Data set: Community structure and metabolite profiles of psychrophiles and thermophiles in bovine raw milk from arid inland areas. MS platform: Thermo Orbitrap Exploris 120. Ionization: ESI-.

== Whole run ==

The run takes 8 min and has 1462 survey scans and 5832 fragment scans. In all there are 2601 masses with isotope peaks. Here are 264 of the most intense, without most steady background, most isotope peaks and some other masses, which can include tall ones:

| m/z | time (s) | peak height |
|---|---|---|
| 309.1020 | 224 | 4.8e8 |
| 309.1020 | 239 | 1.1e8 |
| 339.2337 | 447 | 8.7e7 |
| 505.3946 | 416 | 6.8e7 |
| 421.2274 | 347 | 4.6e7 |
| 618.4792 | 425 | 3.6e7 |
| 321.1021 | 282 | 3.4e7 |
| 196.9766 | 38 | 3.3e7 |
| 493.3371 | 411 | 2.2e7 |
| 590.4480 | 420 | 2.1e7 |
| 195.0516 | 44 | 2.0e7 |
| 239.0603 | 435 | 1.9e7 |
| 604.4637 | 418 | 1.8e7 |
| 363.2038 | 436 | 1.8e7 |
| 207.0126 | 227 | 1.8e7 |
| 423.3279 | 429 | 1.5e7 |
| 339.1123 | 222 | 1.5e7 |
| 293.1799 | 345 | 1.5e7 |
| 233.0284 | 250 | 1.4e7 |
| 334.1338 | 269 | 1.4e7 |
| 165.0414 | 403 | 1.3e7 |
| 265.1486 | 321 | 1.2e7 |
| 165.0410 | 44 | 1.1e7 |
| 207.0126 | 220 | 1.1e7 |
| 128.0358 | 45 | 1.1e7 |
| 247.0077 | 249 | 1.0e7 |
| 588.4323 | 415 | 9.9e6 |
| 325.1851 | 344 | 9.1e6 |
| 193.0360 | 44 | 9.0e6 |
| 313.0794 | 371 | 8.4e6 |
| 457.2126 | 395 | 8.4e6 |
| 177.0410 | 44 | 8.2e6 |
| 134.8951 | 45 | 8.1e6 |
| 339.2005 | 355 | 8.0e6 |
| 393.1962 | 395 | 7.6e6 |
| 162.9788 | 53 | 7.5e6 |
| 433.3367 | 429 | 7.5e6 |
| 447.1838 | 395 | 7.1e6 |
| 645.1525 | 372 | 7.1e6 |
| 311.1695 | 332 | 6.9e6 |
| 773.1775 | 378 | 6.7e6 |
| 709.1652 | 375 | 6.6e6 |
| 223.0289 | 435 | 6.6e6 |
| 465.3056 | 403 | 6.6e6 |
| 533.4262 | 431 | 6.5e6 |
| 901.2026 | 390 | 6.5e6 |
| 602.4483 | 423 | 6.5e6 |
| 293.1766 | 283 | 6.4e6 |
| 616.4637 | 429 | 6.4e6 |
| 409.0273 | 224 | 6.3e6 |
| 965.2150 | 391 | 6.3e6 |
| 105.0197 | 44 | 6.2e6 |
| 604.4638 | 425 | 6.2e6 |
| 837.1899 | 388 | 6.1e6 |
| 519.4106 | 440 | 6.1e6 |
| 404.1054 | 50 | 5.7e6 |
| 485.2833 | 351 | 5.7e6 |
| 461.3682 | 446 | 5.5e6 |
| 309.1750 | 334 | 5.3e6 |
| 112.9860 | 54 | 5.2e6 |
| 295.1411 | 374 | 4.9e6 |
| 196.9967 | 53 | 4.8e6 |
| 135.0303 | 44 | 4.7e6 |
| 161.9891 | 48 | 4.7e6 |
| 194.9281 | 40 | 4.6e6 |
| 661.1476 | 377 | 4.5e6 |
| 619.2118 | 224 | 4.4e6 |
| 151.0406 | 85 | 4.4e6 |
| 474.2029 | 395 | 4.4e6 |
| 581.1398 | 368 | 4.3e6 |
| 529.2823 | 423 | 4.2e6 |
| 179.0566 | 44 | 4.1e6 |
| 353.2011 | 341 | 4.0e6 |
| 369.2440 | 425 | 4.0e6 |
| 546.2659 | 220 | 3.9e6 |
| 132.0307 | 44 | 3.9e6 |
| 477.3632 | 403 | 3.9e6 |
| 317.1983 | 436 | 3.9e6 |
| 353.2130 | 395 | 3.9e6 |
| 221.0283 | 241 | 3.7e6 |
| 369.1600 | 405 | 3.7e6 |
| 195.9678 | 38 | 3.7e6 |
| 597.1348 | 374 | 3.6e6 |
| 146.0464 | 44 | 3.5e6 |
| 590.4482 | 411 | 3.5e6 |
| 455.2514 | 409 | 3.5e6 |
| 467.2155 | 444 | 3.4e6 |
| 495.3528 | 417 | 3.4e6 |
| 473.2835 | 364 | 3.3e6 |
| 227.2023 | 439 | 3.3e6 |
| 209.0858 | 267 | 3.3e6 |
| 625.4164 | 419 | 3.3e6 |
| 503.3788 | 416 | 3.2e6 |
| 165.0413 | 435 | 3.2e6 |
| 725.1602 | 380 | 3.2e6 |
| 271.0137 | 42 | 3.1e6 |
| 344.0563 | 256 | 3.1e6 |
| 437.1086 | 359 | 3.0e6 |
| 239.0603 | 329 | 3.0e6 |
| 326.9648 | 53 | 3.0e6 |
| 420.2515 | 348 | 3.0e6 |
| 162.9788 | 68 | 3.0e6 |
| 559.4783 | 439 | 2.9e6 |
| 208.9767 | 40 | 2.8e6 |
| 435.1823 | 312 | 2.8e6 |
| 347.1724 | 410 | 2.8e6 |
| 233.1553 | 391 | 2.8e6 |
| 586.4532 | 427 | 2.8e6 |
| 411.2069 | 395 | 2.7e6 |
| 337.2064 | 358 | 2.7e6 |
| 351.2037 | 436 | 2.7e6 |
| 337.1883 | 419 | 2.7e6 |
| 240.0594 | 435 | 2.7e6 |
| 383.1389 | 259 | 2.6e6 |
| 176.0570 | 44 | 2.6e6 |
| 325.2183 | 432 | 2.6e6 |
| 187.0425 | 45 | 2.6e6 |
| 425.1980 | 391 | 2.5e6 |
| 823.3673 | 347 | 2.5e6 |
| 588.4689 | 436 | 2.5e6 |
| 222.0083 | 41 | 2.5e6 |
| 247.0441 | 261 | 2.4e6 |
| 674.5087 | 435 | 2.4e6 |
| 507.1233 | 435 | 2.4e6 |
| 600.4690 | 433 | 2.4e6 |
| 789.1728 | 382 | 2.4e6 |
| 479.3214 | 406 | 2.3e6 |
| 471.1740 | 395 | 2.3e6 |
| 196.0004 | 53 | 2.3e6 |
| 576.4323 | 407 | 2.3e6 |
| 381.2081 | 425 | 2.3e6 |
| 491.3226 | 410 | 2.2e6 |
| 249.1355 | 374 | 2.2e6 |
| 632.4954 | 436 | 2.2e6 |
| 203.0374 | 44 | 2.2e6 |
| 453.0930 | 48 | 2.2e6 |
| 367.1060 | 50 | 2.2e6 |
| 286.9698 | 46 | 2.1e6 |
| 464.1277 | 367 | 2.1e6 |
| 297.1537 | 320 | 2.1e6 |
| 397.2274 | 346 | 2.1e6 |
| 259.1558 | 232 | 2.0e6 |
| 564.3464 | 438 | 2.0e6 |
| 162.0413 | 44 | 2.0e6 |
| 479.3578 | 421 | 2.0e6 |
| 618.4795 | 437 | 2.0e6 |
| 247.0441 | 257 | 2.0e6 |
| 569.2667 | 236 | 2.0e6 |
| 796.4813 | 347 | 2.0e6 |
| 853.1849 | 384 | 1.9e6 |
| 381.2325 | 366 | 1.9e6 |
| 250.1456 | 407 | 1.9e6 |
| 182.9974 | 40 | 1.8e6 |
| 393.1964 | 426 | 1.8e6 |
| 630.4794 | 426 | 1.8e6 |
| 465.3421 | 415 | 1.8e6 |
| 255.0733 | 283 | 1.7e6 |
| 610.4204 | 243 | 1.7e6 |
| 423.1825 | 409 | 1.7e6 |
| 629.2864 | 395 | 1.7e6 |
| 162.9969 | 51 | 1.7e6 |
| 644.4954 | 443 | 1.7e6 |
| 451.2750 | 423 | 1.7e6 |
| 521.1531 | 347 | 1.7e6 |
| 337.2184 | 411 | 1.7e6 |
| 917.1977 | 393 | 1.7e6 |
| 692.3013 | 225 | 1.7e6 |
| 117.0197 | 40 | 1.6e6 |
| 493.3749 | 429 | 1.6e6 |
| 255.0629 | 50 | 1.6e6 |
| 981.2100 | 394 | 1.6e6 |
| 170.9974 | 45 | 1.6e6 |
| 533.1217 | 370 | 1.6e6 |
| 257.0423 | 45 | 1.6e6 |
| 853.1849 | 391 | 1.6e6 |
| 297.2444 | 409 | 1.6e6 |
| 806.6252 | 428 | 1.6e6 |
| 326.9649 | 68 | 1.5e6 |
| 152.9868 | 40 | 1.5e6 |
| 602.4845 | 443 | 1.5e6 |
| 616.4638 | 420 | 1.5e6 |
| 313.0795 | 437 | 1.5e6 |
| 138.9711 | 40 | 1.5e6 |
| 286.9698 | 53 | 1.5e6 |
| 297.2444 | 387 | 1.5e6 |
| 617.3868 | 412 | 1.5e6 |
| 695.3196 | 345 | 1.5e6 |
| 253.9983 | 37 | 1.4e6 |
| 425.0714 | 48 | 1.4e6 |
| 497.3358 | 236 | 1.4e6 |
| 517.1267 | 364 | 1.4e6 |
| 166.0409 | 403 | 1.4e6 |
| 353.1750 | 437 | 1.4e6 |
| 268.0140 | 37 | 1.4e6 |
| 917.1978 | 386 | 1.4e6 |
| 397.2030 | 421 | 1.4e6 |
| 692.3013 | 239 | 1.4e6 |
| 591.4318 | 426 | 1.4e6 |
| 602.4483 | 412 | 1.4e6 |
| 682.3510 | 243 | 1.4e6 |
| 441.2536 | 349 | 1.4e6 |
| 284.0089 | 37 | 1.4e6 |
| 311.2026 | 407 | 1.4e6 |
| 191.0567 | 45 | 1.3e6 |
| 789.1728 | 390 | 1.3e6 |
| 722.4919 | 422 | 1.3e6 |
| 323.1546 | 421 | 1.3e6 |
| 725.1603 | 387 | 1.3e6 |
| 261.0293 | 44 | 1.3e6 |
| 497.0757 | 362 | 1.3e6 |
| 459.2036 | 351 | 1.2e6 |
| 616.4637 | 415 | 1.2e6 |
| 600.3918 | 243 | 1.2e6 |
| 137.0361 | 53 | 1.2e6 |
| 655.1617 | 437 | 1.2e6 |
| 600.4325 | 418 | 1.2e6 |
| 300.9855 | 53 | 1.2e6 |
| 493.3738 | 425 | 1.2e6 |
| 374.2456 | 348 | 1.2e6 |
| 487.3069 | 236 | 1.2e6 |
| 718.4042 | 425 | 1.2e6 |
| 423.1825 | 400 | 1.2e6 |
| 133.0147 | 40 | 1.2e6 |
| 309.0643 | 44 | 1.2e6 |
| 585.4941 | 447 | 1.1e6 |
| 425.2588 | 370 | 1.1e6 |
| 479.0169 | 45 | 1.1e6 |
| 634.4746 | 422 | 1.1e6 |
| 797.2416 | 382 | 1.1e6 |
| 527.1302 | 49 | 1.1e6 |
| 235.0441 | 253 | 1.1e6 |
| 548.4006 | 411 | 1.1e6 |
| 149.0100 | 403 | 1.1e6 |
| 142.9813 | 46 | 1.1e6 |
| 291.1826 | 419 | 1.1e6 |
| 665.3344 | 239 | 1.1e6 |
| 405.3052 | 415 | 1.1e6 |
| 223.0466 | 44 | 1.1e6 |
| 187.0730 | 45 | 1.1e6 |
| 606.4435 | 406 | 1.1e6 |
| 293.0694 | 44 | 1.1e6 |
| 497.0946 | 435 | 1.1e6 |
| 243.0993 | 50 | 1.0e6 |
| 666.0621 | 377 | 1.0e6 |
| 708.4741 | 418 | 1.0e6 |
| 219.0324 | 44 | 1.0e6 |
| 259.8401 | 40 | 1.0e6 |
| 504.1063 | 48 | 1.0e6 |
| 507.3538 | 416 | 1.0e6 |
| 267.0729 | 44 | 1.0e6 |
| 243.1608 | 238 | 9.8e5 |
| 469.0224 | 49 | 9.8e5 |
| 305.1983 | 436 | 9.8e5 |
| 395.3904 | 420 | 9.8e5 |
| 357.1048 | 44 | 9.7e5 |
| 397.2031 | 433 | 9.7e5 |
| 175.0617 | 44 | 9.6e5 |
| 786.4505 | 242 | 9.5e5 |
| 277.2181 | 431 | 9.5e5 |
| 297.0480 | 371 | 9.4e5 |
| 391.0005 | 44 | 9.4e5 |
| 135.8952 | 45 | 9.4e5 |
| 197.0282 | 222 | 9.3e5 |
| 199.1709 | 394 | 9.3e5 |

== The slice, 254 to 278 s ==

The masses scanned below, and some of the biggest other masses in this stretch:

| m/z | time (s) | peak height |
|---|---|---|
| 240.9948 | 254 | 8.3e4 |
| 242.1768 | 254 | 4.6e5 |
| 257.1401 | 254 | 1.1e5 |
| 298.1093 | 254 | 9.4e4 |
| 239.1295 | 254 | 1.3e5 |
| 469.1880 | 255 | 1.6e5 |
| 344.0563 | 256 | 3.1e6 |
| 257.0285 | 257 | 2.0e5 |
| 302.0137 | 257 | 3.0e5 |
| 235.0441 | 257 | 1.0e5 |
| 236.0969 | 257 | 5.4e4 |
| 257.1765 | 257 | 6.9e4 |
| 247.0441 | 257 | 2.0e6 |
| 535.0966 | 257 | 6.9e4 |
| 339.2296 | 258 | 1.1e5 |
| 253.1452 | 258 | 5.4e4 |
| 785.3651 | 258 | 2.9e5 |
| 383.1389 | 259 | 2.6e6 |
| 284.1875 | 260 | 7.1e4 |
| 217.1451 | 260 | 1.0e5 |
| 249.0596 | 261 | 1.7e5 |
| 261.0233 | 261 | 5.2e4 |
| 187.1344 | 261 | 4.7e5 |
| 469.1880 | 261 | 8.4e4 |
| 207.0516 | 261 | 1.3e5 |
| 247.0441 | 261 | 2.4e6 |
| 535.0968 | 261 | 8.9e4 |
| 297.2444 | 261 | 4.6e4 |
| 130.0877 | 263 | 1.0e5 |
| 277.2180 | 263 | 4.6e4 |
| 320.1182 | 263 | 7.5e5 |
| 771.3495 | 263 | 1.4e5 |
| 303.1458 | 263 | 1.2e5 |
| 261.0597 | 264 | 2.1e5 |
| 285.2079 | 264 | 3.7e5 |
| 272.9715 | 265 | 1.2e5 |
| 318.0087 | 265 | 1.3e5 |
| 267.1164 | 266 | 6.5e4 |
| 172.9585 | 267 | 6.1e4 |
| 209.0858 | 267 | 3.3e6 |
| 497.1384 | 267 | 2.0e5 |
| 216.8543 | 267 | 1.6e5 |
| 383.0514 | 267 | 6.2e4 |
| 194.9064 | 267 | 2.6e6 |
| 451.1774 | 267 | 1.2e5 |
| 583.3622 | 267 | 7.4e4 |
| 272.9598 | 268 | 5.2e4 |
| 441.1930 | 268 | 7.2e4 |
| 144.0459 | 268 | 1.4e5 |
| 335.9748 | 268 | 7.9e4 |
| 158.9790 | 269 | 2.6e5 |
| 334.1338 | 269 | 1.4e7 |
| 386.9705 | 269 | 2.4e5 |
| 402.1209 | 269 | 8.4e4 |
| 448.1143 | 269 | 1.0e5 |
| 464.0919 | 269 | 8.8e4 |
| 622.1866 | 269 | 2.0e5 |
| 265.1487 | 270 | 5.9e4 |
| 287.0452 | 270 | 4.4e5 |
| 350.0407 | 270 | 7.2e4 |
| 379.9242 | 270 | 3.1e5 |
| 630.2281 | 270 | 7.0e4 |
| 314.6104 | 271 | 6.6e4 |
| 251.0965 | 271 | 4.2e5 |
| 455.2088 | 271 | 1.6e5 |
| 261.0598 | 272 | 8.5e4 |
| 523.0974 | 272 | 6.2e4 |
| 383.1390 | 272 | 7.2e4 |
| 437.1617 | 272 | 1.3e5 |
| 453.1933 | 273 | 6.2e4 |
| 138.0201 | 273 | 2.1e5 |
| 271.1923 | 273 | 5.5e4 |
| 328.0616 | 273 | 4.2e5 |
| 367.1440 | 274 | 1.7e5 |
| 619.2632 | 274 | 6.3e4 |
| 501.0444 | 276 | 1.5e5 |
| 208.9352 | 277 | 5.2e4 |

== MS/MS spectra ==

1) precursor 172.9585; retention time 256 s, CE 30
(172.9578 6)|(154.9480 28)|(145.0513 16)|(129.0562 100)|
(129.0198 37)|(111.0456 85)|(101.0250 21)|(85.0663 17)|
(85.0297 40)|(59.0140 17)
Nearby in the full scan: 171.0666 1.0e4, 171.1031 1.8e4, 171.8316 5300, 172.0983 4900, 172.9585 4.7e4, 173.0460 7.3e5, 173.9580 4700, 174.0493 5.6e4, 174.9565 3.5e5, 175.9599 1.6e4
No confident formula. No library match. The spectrum may be mixed.

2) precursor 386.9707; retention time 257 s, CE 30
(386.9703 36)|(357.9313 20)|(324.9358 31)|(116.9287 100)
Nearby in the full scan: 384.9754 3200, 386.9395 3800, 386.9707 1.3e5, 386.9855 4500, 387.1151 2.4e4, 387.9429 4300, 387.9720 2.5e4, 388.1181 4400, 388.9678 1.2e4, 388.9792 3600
Likely inorganic or metal-containing ion. A better scan would help confirm this. (p = 0.78)

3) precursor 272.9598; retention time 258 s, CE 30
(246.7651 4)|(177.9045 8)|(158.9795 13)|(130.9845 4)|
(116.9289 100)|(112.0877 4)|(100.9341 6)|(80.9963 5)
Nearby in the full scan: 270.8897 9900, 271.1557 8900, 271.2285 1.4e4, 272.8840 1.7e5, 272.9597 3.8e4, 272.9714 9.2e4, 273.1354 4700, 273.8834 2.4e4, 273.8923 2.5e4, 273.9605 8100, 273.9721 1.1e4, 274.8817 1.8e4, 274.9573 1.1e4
Likely inorganic or metal-containing ion. (p = 0.80) The spectrum may be mixed.

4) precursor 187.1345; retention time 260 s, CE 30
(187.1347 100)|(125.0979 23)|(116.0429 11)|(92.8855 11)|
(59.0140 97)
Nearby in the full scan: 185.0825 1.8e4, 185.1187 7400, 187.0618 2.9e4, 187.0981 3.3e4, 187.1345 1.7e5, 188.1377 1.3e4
[M-H]- of C10H20O3; a weak lead is 3-Hydroxydecanoic acid, CCCCCCCC(O)CC(=O)O or something close to it. (p = 0.53).
Assigned peaks:
  59.0140 C2H3O2-
  125.0979 C8H13O- loss of C2H6O2
  187.1347 C10H19O3- (precursor)
Structure candidates for C10H20O3 [M-H]-, most likely first:
  3-Hydroxydecanoic acid, CCCCCCCC(O)CC(=O)O, p=43%
  something else, p=57%

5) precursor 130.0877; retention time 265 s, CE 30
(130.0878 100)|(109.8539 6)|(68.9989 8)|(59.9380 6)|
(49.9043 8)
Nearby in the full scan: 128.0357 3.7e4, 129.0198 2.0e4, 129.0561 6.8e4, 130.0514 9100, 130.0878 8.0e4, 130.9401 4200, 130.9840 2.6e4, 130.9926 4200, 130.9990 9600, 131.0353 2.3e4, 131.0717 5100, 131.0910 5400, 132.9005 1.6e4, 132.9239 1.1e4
C6H12NO2-; most likely C6H13NO2 as [M-H]-. No structure assigned.

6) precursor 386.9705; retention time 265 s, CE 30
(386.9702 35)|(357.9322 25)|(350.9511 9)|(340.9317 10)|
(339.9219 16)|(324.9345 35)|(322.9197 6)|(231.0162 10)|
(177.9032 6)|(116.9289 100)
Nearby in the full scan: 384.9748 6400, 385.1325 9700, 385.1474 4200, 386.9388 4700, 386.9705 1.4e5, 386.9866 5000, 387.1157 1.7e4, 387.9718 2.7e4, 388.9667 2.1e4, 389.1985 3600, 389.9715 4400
Likely inorganic or metal-containing ion. (p = 0.80)

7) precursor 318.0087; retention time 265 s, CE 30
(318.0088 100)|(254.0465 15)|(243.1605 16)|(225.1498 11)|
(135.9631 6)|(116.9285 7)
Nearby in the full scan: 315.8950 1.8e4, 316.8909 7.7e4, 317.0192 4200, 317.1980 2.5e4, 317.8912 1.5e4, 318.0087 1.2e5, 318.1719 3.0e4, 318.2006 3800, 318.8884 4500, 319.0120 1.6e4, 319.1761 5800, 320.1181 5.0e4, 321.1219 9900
Ion formula probably C14H8NO6S-.

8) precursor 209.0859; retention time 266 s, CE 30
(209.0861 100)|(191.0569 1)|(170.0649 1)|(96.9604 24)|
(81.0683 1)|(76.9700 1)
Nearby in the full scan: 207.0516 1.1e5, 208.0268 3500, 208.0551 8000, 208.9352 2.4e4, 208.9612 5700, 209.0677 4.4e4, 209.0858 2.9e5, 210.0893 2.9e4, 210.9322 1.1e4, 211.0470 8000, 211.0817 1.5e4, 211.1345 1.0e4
C8H17O4S-; most likely C8H18O4S as [M-H]-. No structure assigned. (p = 0.92).
Assigned peaks:
  76.9700 CHO2S-
  96.9604 HO4S-
  209.0861 C8H17O4S- (precursor)
Structure candidates for C8H18O4S [M-H]-, most likely first:
  2-methylheptyl hydrogen sulfate, CCCCCC(C)COS(=O)(=O)O, p=28%
  2-Ethylhexyl sulfate, CCCCC(CC)COS(=O)(=O)O, p=7%
  Octyl sulfate, CCCCCCCCOS(=O)(=O)O, p=4%
  something else, p=61%

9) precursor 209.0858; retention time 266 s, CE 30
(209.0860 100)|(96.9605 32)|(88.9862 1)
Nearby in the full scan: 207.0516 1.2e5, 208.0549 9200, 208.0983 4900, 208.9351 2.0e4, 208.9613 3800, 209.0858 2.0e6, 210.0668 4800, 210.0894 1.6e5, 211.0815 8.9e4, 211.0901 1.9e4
C8H17O4S-; most likely C8H18O4S as [M-H]-. No structure assigned. (p = 0.91).
Assigned peaks:
  96.9605 HO4S-
  209.0860 C8H17O4S- (precursor)
Structure candidates for C8H18O4S [M-H]-, most likely first:
  2-methylheptyl hydrogen sulfate, CCCCCC(C)COS(=O)(=O)O, p=28%
  2-Ethylhexyl sulfate, CCCCC(CC)COS(=O)(=O)O, p=7%
  Octyl sulfate, CCCCCCCCOS(=O)(=O)O, p=6%
  something else, p=59%

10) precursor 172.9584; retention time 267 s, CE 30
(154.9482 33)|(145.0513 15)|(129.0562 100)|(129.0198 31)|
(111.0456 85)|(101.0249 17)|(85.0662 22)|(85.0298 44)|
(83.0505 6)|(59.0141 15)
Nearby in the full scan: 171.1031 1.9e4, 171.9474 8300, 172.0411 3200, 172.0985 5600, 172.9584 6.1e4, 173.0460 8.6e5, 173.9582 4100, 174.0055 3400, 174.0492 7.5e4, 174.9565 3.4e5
Losses from the precursor: H2O to 154.9482. No confident formula. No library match. The spectrum may be mixed.

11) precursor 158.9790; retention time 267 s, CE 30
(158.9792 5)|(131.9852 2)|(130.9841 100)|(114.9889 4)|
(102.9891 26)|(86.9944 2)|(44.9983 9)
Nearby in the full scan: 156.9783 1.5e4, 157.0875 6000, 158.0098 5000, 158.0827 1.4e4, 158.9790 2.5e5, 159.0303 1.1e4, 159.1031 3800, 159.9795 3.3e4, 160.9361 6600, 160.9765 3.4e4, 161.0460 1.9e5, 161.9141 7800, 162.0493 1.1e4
Probably not a sample metabolite as such: magnesium adduct ion, MgC3H3O6-. (p = 0.86)

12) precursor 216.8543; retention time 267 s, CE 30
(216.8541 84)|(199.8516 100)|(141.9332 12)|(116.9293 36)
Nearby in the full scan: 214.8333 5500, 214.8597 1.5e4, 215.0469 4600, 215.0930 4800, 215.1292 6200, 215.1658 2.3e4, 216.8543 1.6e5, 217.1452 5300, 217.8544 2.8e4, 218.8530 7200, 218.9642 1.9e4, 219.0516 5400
Likely inorganic or metal-containing ion. (p = 0.80)

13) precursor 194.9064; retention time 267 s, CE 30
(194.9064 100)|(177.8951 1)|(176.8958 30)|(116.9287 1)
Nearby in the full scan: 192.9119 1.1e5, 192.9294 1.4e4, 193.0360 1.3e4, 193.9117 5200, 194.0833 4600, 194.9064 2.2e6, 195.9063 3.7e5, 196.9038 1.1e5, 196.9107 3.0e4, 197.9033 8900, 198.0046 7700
Likely inorganic or metal-containing ion. (p = 0.80)

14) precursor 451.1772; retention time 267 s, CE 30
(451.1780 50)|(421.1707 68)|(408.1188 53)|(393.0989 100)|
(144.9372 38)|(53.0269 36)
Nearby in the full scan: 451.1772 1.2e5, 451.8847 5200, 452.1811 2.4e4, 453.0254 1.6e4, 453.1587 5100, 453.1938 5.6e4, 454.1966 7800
Ion formula probably C26H27O7-.

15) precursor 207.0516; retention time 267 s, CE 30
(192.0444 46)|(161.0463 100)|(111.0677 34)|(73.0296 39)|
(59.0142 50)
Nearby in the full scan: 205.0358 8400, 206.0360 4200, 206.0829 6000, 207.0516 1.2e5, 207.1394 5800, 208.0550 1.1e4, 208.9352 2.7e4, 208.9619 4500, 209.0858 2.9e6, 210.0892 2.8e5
Composition C7H11O7-; not identified further. (p = 1.00).
Assigned peaks:
  59.0142 C2H3O2-
  73.0296 C3H5O2-
  161.0463 C6H9O5- loss of CH2O2

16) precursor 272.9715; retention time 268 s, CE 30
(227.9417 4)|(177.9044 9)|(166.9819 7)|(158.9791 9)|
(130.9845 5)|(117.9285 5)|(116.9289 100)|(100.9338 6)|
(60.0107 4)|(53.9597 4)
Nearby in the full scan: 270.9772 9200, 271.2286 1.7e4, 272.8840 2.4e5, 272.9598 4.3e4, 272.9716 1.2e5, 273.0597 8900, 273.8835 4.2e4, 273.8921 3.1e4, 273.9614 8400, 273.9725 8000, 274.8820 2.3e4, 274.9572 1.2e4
Likely inorganic or metal-containing ion. (p = 0.80) The spectrum may be mixed.

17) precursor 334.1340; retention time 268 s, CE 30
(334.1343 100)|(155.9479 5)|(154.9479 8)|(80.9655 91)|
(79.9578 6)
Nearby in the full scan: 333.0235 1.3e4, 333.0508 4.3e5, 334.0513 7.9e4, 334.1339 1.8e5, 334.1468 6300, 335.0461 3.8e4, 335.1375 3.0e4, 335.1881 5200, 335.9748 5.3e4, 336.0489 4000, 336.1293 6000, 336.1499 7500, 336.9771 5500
C14H24NO6S-; most likely C14H25NO6S as [M-H]-. No structure assigned. (p = 0.99).
Assigned peaks:
  80.9655 HO3S-
  334.1343 C14H24NO6S- (precursor)

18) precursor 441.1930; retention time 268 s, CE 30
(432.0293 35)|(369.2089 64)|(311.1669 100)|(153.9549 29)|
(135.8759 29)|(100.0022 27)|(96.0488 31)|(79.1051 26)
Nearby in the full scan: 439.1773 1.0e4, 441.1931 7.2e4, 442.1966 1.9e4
Ion formula probably C25H29O7-. Much of the strong signal is not assigned to this ion.

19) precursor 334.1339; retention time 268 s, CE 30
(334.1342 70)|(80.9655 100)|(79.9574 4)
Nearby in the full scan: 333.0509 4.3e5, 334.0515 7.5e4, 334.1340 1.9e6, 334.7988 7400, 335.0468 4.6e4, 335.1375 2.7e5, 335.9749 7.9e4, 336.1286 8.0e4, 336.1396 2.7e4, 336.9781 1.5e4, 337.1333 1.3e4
C14H24NO6S-; most likely C14H25NO6S as [M-H]-. No structure assigned. (p = 0.98).
Assigned peaks:
  80.9655 HO3S-
  334.1342 C14H24NO6S- (precursor)

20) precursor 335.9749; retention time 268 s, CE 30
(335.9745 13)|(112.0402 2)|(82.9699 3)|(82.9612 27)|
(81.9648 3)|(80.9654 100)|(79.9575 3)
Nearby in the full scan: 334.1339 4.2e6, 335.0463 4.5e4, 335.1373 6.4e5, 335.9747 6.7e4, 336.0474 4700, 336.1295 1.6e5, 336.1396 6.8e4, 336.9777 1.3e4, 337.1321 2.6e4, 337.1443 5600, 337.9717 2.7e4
Ion formula probably C14H7ClNO5S-. (p = 0.57) The spectrum may be mixed.
Assigned peaks:
  80.9654 HO3S-
  335.9745 C14H7ClNO5S- (precursor)
Structure candidates for C14H8ClNO5S [M-H]-, most likely first:
  Nc1c(Cl)ccc2c1C(=O)c1cccc(S(=O)(=O)O)c1C2=O (in silico), p=12%
  3-amino-4-chloro-9,10-dioxoanthracene-2-sulfonic acid, Nc1c(S(=O)(=O)O)cc2c(c1Cl)C(=O)c1ccccc1C2=O, p=5%
  something else, p=83%

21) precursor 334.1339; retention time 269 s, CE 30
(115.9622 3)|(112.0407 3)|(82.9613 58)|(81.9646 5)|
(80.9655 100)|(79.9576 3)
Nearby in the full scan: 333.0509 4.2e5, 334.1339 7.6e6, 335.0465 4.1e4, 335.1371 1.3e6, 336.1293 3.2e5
Ion formula probably C14H24NO6S-. (p = 0.51).
Assigned peaks:
  80.9655 HO3S-

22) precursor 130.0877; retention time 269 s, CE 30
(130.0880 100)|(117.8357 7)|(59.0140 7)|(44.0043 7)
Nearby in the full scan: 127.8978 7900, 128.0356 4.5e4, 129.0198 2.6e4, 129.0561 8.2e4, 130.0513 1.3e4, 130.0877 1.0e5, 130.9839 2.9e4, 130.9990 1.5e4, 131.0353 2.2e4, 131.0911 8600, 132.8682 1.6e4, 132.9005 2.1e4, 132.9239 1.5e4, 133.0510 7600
C6H12NO2-; most likely C6H13NO2 as [M-H]-. No structure assigned.

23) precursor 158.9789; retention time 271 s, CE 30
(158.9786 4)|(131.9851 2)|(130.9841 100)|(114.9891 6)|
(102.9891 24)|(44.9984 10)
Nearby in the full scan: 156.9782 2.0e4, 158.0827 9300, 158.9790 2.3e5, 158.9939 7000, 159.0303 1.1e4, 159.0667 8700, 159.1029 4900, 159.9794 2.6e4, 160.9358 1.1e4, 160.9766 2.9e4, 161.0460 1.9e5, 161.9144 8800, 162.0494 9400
Probably not a sample metabolite as such: magnesium adduct ion, MgC3H3O6-. (p = 0.86)

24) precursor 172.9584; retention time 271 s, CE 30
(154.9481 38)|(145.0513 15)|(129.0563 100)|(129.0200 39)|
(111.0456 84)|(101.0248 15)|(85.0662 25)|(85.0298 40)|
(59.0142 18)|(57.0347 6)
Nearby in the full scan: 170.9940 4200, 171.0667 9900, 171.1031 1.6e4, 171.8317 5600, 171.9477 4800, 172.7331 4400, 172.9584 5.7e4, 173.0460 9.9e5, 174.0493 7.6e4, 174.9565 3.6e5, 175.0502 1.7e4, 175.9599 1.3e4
Losses from the precursor: H2O to 154.9481. No confident formula. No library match. The spectrum may be mixed.

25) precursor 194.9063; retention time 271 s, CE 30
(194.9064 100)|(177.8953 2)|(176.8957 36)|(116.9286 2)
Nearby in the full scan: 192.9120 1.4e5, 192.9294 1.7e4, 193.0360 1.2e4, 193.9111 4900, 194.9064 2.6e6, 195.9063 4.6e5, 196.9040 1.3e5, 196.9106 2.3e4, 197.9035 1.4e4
Likely inorganic or metal-containing ion. (p = 0.80)

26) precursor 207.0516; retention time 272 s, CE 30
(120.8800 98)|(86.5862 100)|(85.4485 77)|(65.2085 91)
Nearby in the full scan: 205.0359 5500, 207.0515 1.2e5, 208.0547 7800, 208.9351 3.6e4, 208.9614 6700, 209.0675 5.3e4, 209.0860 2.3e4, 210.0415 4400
Composition C7H11O7-; not identified further. A better scan would help confirm this. Much of the strong signal is not assigned to this ion.

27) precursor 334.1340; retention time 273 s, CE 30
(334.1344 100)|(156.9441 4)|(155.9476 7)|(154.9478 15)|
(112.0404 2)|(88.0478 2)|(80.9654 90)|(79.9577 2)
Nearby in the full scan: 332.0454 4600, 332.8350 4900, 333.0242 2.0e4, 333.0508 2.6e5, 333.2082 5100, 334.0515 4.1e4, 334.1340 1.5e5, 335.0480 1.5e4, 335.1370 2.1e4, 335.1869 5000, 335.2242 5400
C14H24NO6S-; most likely C14H25NO6S as [M-H]-. No structure assigned. (p = 0.99).
Assigned peaks:
  80.9654 HO3S-
  334.1344 C14H24NO6S- (precursor)

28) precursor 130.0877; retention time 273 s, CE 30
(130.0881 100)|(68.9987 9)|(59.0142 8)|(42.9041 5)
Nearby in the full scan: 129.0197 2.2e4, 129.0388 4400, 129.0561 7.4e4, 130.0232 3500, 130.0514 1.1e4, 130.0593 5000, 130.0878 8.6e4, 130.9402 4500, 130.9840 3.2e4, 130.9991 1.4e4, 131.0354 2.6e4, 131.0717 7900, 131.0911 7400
C6H12NO2-; most likely C6H13NO2 as [M-H]-. No structure assigned. (p = 0.80).
Assigned peaks:
  59.0142 C2H3O2- loss of C4H9N
  68.9987 C3HO2-
  130.0881 C6H12NO2- (precursor)
Structure candidates for C6H13NO2 [M-H]-, most likely first:
  beta-Homovaline, CC(C)C(N)CC(=O)O, p=15%
  3-Aminocaproic acid, CCCC(N)CC(=O)O, p=3%
  something else, p=82%

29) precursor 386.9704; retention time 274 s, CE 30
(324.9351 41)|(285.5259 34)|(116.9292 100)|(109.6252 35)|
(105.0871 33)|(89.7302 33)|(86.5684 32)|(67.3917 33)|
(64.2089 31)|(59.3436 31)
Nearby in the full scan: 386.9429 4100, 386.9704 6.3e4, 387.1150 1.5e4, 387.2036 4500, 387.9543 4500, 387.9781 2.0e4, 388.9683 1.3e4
Likely inorganic or metal-containing ion. A better scan would help confirm this. (p = 0.78)

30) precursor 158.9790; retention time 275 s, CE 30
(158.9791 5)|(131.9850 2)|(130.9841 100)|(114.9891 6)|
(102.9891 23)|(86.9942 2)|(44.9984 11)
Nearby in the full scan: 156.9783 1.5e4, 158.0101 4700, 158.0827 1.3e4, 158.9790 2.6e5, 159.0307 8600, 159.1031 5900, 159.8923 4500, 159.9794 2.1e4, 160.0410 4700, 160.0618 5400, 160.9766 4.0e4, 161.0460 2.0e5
Probably not a sample metabolite as such: magnesium adduct ion, MgC3H3O6-. (p = 0.86)

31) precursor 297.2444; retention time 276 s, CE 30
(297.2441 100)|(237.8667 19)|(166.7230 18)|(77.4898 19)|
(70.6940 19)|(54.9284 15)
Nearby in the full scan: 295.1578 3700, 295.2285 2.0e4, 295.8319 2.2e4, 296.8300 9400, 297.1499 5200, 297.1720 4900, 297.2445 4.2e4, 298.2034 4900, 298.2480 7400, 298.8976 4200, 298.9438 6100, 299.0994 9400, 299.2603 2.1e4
Composition C18H33O3-; not identified further. A better scan would help confirm this.

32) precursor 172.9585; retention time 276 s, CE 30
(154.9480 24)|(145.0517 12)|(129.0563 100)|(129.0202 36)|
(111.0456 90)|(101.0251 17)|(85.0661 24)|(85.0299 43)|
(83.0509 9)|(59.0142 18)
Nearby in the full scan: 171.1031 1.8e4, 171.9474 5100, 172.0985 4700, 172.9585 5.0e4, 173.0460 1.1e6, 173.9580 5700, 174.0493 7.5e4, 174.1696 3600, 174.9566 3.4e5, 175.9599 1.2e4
No confident formula. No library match. The spectrum may be mixed.

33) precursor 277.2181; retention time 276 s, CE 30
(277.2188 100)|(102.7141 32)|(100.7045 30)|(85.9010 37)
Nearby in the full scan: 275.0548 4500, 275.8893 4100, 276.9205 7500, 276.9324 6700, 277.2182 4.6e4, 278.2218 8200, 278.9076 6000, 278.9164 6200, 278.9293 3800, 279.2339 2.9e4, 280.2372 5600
Ion formula probably C18H29O2-. A better scan would help confirm this.

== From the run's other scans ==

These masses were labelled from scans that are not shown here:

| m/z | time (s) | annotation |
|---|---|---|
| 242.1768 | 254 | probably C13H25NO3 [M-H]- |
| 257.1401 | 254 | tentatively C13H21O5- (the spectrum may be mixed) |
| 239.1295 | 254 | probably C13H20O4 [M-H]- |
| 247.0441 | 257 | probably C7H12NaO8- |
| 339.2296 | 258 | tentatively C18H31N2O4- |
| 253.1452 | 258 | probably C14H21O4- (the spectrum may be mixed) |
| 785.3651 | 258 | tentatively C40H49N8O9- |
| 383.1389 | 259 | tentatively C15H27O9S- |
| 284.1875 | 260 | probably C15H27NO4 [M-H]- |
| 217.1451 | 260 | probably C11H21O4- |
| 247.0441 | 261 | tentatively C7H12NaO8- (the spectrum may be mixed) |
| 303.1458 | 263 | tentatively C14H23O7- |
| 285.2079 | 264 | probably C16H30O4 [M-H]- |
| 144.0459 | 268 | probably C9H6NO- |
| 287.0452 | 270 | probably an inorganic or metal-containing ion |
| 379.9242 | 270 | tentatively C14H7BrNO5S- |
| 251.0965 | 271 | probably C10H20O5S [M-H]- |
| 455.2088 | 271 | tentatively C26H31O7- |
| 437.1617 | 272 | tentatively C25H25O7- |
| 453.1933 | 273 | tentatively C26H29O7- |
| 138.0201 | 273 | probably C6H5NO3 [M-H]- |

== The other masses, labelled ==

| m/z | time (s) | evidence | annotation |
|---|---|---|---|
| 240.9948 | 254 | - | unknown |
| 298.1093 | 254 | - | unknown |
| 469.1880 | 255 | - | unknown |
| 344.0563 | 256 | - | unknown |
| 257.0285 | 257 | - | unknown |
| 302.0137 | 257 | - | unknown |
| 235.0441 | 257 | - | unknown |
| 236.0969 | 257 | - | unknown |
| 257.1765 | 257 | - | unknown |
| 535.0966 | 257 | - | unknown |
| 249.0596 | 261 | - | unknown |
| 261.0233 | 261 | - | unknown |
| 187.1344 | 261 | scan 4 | tentatively 3-Hydroxydecanoic acid or an isomer, C10H20O3 [M-H]- |
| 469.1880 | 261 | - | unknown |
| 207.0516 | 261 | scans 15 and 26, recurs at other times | C7H11O7- (perhaps background, or a peak's tail) |
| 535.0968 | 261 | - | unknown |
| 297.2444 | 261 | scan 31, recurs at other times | probably C18H33O3- (perhaps background, or a peak's tail) |
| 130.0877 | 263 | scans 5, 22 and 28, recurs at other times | probably C6H13NO2 [M-H]- (perhaps background, or a peak's tail) |
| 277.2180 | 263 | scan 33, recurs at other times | tentatively C18H29O2- (perhaps background, or a peak's tail) |
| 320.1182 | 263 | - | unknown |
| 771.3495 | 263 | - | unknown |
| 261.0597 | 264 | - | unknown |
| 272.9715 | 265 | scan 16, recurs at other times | probably an inorganic or metal-containing ion (perhaps background, or a peak's tail) |
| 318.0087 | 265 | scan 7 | tentatively C14H8NO6S- |
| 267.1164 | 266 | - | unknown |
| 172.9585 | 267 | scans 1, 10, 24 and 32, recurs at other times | unknown (perhaps background, or a peak's tail) |
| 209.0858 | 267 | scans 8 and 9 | probably C8H18O4S [M-H]- |
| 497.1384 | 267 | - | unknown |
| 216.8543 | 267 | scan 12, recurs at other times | probably an inorganic or metal-containing ion (perhaps background, or a peak's tail) |
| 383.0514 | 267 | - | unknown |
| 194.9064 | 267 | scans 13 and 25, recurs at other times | probably an inorganic or metal-containing ion (perhaps background, or a peak's tail) |
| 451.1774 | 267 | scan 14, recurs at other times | tentatively C26H27O7- (perhaps background, or a peak's tail) |
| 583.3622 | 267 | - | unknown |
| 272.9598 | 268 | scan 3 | probably an inorganic or metal-containing ion |
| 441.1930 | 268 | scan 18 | tentatively C25H29O7- (the spectrum may be mixed) |
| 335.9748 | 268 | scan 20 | tentatively C14H7ClNO5S- (the spectrum may be mixed) |
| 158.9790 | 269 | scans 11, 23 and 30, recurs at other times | probably a magnesium adduct ion (perhaps background, or a peak's tail) |
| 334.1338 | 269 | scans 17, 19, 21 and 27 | probably C14H25NO6S [M-H]- |
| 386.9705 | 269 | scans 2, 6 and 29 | probably an inorganic or metal-containing ion |
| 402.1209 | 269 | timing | probably [M-H+HCOONa]- of the molecule that gives 334.1338 (C14H25NO6S) |
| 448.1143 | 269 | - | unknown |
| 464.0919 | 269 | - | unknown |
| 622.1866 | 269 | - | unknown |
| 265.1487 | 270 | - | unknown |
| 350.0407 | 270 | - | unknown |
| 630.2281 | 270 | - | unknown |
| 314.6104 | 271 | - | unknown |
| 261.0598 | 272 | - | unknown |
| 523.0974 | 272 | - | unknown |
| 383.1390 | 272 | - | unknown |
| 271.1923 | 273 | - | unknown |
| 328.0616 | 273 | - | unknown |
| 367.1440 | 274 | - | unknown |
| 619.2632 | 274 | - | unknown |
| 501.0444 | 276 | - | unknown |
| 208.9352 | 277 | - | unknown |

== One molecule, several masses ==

- At 269 s, 2 masses probably come from one molecule, C14H25NO6S: 334.1338 [M-H]- and 402.1209 [M-H+HCOONa]-.